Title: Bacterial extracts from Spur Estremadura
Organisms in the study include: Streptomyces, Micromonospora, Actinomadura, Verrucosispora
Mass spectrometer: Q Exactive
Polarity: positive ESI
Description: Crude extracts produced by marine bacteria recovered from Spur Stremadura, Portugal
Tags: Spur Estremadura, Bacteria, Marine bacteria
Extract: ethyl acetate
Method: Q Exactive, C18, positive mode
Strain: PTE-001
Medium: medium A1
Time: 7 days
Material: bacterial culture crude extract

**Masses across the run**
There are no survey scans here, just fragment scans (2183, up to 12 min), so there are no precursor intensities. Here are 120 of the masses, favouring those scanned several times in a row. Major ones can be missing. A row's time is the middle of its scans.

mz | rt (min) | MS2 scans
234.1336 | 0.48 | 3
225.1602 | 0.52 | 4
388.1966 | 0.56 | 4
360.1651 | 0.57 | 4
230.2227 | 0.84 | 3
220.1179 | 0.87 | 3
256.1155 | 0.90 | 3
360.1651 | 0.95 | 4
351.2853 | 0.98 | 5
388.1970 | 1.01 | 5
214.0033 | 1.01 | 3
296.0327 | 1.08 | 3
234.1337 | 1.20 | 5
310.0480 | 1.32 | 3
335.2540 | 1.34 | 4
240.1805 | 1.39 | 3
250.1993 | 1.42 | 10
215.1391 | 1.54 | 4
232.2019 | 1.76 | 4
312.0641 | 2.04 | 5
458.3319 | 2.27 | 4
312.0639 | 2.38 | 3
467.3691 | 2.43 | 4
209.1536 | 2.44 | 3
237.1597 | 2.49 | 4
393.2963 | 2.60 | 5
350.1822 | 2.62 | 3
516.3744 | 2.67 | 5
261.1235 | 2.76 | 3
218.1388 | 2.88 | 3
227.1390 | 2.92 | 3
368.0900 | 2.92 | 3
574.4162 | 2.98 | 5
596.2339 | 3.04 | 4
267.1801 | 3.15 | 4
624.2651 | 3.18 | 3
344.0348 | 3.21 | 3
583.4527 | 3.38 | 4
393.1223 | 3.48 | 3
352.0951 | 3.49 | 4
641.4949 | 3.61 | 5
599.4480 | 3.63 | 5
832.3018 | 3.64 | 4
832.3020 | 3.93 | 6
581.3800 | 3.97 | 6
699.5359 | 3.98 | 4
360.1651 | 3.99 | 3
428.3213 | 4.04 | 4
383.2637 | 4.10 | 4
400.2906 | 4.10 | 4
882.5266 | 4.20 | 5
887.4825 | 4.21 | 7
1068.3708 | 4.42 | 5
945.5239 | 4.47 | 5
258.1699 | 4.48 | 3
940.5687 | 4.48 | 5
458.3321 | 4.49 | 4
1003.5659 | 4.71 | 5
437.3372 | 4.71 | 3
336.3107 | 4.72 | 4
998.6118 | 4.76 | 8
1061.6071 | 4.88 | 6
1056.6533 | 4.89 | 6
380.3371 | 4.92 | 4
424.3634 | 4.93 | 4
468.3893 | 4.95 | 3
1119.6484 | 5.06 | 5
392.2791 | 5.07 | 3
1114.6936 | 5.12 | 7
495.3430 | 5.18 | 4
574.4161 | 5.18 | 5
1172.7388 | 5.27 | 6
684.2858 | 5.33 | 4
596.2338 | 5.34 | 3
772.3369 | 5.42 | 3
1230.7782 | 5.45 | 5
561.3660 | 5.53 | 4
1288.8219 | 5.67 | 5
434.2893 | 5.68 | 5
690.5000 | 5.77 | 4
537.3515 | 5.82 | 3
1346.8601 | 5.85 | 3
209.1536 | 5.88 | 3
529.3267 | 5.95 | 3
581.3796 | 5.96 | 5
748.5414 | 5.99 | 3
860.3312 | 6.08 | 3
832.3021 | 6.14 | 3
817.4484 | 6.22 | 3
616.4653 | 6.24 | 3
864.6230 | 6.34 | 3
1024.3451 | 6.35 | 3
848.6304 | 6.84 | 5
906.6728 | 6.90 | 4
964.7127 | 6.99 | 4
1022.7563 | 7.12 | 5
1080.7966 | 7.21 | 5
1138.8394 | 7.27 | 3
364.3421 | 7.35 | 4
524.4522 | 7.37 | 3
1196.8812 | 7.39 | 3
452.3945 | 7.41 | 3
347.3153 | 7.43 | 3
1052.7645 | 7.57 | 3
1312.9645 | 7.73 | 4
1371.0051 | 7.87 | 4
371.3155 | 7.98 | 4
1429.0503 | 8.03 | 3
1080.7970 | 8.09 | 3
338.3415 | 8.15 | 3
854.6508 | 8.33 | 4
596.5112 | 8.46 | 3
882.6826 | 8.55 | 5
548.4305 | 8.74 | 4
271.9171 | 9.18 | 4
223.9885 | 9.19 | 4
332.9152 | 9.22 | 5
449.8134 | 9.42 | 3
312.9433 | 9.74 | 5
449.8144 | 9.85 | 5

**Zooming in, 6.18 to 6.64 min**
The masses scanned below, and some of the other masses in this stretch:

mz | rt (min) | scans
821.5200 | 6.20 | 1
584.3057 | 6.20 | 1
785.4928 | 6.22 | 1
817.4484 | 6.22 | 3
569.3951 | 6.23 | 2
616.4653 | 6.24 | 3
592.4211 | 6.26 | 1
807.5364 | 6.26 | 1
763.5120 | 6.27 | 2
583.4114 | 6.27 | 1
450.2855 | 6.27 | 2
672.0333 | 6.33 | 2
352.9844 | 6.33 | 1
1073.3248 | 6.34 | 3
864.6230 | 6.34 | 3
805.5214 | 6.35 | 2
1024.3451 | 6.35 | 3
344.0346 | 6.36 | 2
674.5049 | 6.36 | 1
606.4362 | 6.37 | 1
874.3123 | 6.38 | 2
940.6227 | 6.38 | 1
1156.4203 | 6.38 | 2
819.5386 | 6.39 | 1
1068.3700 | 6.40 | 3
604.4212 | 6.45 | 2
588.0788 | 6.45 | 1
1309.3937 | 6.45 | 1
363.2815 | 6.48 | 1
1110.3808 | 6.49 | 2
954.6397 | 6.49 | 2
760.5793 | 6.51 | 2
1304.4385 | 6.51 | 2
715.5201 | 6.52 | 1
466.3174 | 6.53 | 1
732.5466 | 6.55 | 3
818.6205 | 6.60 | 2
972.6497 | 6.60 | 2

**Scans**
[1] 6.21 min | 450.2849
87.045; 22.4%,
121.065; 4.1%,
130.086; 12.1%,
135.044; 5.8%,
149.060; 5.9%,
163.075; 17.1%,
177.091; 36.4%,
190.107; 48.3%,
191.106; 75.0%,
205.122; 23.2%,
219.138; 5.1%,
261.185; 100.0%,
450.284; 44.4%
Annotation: Composition C25H40NO6+; not identified further.
Fragment ions: 87.045: C4H7O2+ | 121.065: C8H9O+ | 130.086: C6H12NO2+ | 135.044: C8H7O2+ | 149.060: C9H9O2+ | 163.075: C10H11O2+ | 177.091: C11H13O2+ | 190.107: C8H16NO4+ | 191.106: C12H15O2+ | 205.122: C13H17O2+ | 219.138: C14H19O2+ | 261.185: C17H25O2+ | 450.284: C25H40NO6+ precursor

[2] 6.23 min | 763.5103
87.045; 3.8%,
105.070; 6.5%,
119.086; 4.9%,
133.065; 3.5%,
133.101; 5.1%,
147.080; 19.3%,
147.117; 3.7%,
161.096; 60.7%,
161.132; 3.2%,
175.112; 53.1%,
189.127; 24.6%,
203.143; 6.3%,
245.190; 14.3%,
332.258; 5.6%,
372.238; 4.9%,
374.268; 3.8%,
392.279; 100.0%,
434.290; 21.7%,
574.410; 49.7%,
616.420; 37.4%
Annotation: Small ions: 133.101 C10H13+, 105.070 C8H9+. No confident formula. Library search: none.

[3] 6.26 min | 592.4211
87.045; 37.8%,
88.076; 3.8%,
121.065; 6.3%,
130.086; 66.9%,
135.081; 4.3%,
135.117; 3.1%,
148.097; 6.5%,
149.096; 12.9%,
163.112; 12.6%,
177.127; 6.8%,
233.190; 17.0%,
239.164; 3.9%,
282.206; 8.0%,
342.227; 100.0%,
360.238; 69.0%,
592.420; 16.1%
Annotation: Tentative composition C34H58NO7+.
Fragment ions: 87.045: C4H7O2+ | 121.065: C8H9O+ | 130.086: C6H12NO2+ | 135.081: C9H11O+ | 148.097: C6H14NO3+ | 149.096: C10H13O+ | 163.112: C11H15O+ | 177.127: C12H17O+ | 233.190: C16H25O+ | 282.206: C16H28NO3+ | 342.227: C18H32NO5+ | 360.238: C18H34NO6+ | 592.420: C34H58NO7+ precursor

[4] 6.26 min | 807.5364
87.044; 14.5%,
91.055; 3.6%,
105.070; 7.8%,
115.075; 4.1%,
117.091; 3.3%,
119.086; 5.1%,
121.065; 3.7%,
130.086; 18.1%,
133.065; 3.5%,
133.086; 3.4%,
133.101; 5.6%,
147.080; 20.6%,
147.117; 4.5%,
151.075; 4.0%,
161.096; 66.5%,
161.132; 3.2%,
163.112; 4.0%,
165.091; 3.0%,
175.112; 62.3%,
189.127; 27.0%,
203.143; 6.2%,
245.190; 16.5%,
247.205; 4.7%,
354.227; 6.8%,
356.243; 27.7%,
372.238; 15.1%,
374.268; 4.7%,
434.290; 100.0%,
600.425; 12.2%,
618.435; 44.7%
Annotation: Small ions: 133.101 C10H13+, 130.086 C6H12NO2+, 119.086 C9H11+, 105.070 C8H9+, 87.044 C4H7O2+. No confident formula. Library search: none.

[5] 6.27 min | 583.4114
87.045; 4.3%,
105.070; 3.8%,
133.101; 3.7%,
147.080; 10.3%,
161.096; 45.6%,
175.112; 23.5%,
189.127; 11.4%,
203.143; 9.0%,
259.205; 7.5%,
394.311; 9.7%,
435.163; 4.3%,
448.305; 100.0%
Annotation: Tentative formulas, best first: C35H55N2O5+ 0.18. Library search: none.

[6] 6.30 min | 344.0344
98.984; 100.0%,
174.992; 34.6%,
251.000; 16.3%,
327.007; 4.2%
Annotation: C9H22Cl3NO4P+; most likely C9H18Cl3O4P as [M+NH4]+. No structure assigned.

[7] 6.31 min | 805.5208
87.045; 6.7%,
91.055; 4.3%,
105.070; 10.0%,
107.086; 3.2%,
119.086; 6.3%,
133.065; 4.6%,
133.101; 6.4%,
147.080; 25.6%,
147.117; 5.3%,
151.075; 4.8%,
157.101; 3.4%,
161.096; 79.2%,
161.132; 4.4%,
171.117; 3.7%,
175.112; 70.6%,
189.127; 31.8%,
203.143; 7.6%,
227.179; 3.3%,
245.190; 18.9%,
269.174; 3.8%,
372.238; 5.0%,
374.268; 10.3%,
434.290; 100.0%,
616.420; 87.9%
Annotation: Small ions: 147.117 C11H15+, 133.101 C10H13+, 119.086 C9H11+, 105.070 C8H9+, 87.045 C4H7O2+. No confident formula. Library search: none.

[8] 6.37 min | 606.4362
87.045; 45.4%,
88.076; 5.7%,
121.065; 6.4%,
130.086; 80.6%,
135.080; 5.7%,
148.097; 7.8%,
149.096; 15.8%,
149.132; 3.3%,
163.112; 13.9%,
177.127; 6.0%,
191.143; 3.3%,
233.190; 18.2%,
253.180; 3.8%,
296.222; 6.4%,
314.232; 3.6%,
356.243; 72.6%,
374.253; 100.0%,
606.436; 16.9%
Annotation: Tentative composition C35H60NO7+.
Fragment ions: 87.045: C4H7O2+ | 88.076: C4H10NO+ | 121.065: C8H9O+ | 130.086: C6H12NO2+ | 135.080: C9H11O+ | 148.097: C6H14NO3+ | 149.096: C10H13O+ | 163.112: C11H15O+ | 177.127: C12H17O+ | 233.190: C16H25O+ | 296.222: C17H30NO3+ | 356.243: C19H34NO5+ | 374.253: C19H36NO6+ | 606.436: C35H60NO7+ precursor

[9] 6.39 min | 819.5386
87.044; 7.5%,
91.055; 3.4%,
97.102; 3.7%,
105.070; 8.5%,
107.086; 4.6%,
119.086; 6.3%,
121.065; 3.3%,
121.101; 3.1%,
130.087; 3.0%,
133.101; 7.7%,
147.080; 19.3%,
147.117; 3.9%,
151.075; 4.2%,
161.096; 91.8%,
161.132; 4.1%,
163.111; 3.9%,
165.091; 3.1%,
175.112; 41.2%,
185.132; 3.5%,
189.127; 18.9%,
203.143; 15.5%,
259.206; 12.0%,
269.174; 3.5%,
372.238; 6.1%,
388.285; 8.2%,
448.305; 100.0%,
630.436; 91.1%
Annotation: Small ions: 133.101 C10H13+, 119.086 C9H11+, 105.070 C8H9+, 87.044 C4H7O2+. No confident formula. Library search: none.

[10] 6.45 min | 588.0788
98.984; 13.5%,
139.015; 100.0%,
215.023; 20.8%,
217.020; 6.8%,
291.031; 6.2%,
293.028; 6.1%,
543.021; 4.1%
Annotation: Tentative formulas, best first: C24H25NNaO11P2+ 0.09. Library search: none.

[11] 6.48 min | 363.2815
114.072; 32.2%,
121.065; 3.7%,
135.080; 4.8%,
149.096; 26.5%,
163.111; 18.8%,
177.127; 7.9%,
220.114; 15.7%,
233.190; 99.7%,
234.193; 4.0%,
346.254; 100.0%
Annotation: Mass differences fit NH3 to 346.254. Small ions: 163.111 C11H15O+, 149.096 C10H13O+. No confident formula. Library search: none.

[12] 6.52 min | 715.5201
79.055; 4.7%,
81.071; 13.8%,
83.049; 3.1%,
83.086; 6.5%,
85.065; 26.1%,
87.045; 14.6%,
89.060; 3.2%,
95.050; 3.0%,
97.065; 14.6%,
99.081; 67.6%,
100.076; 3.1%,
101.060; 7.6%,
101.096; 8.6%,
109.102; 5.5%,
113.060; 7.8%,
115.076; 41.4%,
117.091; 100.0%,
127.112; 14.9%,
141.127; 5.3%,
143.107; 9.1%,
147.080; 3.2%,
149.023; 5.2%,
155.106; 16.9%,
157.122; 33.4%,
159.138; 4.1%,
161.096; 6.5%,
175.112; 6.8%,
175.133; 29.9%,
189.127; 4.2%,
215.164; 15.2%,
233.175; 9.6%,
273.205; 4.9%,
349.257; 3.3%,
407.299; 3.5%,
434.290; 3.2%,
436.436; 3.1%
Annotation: Likely PPG (12), CC(O)COC(C)COC(C)COC(C)COC(C)COC(C)COC(C)COC(C)COC(C)COC(C)COC(C)COC(C)CO or a close isomer (C36H74O13, [M+H]+). Likely class: Organooxygen compounds.
Fragment ions: 79.055: C6H7+ | 81.071: C6H9+ | 83.086: C6H11+ | 85.065: C5H9O+ | 87.045: C4H7O2+ | 97.065: C6H9O+ | 99.081: C6H11O+ | 101.060: C5H9O2+ | 101.096: C6H13O+ | 109.102: C8H13+ | 113.060: C6H9O2+ | 115.076: C6H11O2+ | 117.091: C6H13O2+ | 127.112: C8H15O+ | 141.127: C9H17O+ | 143.107: C8H15O2+ | 149.023: C8H5O3+ | 155.106: C9H15O2+ | 157.122: C9H17O2+ | 159.138: C9H19O2+ | 161.096: C11H13O+ | 175.112: C12H15O+ | 175.133: C9H19O3+ | 189.127: C13H17O+ | 215.164: C12H23O3+ | 233.175: C12H25O4+ | 273.205: C15H29O4+
Ranked candidates for C36H74O13 [M+H]+: PPG (12), CC(O)COC(C)COC(C)COC(C)COC(C)COC(C)COC(C)COC(C)COC(C)COC(C)COC(C)COC(C)CO, p=39% | something else, p=61%

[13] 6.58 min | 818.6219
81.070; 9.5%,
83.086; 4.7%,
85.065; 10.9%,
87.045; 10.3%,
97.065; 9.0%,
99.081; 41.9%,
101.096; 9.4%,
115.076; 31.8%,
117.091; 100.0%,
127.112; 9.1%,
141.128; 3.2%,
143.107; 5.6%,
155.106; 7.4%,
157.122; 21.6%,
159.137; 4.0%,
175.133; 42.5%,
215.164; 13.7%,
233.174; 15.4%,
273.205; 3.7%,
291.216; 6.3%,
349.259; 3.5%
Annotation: Tentative composition C41H88NO14+.
Fragment ions: 81.070: C6H9+ | 83.086: C6H11+ | 85.065: C5H9O+ | 87.045: C4H7O2+ | 97.065: C6H9O+ | 99.081: C6H11O+ | 101.096: C6H13O+ | 115.076: C6H11O2+ | 117.091: C6H13O2+ | 127.112: C8H15O+ | 143.107: C8H15O2+ | 155.106: C9H15O2+ | 157.122: C9H17O2+ | 159.137: C9H19O2+ | 175.133: C9H19O3+ | 215.164: C12H23O3+ | 233.174: C12H25O4+ | 291.216: C15H31O5+

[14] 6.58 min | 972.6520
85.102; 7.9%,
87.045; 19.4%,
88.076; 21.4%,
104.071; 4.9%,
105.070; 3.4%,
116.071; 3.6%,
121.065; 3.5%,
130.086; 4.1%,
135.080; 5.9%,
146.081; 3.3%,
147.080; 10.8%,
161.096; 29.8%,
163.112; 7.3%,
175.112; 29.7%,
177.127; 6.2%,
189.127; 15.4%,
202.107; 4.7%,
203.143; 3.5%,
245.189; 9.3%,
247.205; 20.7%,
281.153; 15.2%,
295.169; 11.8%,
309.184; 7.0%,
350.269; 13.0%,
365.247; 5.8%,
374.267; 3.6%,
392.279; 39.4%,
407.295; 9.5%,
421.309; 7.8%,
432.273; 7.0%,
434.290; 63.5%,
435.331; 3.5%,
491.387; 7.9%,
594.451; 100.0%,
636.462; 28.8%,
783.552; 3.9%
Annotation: Small ions: 163.112 C11H15O+, 135.080 C9H11O+, 88.076 C4H10NO+, 87.045 C4H7O2+, 85.102 C6H13+. No confident formula. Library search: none.

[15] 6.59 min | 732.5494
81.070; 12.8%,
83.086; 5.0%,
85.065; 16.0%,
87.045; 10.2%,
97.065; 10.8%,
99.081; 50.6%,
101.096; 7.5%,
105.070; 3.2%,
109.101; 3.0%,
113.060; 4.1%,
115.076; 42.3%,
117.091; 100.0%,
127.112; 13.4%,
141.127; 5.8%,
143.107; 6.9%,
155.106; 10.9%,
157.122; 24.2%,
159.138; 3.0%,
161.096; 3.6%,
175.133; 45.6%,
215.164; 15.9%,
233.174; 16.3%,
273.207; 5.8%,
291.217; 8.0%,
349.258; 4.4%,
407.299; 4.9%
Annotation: Elutes with scan 12, and the two masses fit one molecule, C36H74O13, as [M+H]+ there and [M+NH4]+ here. [M+NH4]+ of C36H74O13; best candidate, uncertain: PPG (12), CC(O)COC(C)COC(C)COC(C)COC(C)COC(C)COC(C)COC(C)COC(C)COC(C)COC(C)COC(C)CO. Likely class: Organooxygen compounds.
Fragment ions: 81.070: C6H9+ | 83.086: C6H11+ | 85.065: C5H9O+ | 87.045: C4H7O2+ | 97.065: C6H9O+ | 99.081: C6H11O+ | 101.096: C6H13O+ | 113.060: C6H9O2+ | 115.076: C6H11O2+ | 117.091: C6H13O2+ | 127.112: C8H15O+ | 141.127: C9H17O+ | 143.107: C8H15O2+ | 155.106: C9H15O2+ | 157.122: C9H17O2+ | 175.133: C9H19O3+ | 215.164: C12H23O3+ | 233.174: C12H25O4+ | 273.207: C15H29O4+ | 291.217: C15H31O5+ | 349.258: C18H37O6+
Ranked candidates for C36H74O13 [M+NH4]+: PPG (12), CC(O)COC(C)COC(C)COC(C)COC(C)COC(C)COC(C)COC(C)COC(C)COC(C)COC(C)COC(C)CO, p=53% | something else, p=47%

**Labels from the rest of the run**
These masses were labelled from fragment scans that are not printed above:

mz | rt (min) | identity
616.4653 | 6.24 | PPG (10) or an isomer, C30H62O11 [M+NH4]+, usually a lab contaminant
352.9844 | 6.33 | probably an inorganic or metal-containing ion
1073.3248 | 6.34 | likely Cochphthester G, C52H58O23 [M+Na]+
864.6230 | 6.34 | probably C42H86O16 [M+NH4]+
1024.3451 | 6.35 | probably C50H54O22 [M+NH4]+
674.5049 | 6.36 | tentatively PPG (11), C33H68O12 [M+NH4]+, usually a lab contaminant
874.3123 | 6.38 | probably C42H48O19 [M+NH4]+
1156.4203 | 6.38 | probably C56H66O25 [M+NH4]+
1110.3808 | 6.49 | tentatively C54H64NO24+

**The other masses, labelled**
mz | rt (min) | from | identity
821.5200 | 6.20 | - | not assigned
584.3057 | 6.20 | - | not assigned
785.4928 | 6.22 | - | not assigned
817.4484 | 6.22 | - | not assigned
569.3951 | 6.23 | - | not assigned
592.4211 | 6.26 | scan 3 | tentatively C34H58NO7+
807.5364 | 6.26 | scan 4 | not assigned
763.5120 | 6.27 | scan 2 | not assigned
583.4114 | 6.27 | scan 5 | not assigned
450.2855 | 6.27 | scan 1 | C25H40NO6+
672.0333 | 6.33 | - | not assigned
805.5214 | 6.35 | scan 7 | not assigned
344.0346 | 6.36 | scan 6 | probably C9H18Cl3O4P [M+NH4]+
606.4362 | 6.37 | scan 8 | tentatively C35H60NO7+
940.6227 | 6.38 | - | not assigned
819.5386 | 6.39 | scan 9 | not assigned
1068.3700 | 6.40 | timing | probably [M+NH4]+ of the molecule that gives 1073.3248 (likely Cochphthester G)
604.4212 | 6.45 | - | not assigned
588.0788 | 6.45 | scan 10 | not assigned
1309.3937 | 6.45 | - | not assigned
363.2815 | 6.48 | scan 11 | not assigned
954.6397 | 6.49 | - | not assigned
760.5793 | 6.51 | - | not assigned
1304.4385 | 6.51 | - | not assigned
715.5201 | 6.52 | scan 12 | likely PPG (12) or an isomer, C36H74O13 [M+H]+, usually a lab contaminant
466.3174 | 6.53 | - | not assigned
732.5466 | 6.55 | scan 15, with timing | probably [M+NH4]+ of the molecule that gives 715.5201 (likely PPG (12) or an isomer), usually a lab contaminant
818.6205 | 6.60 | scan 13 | tentatively C41H88NO14+
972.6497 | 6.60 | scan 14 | not assigned

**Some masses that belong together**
- At 6.34 min, 2 masses probably come from one molecule, likely Cochphthester G (C52H58O23): 1073.3248 [M+Na]+ and 1068.3700 [M+NH4]+.
- At 6.52 min, 2 masses probably come from one molecule, likely PPG (12) or an isomer (C36H74O13), usually a lab contaminant: 715.5201 [M+H]+ and 732.5466 [M+NH4]+.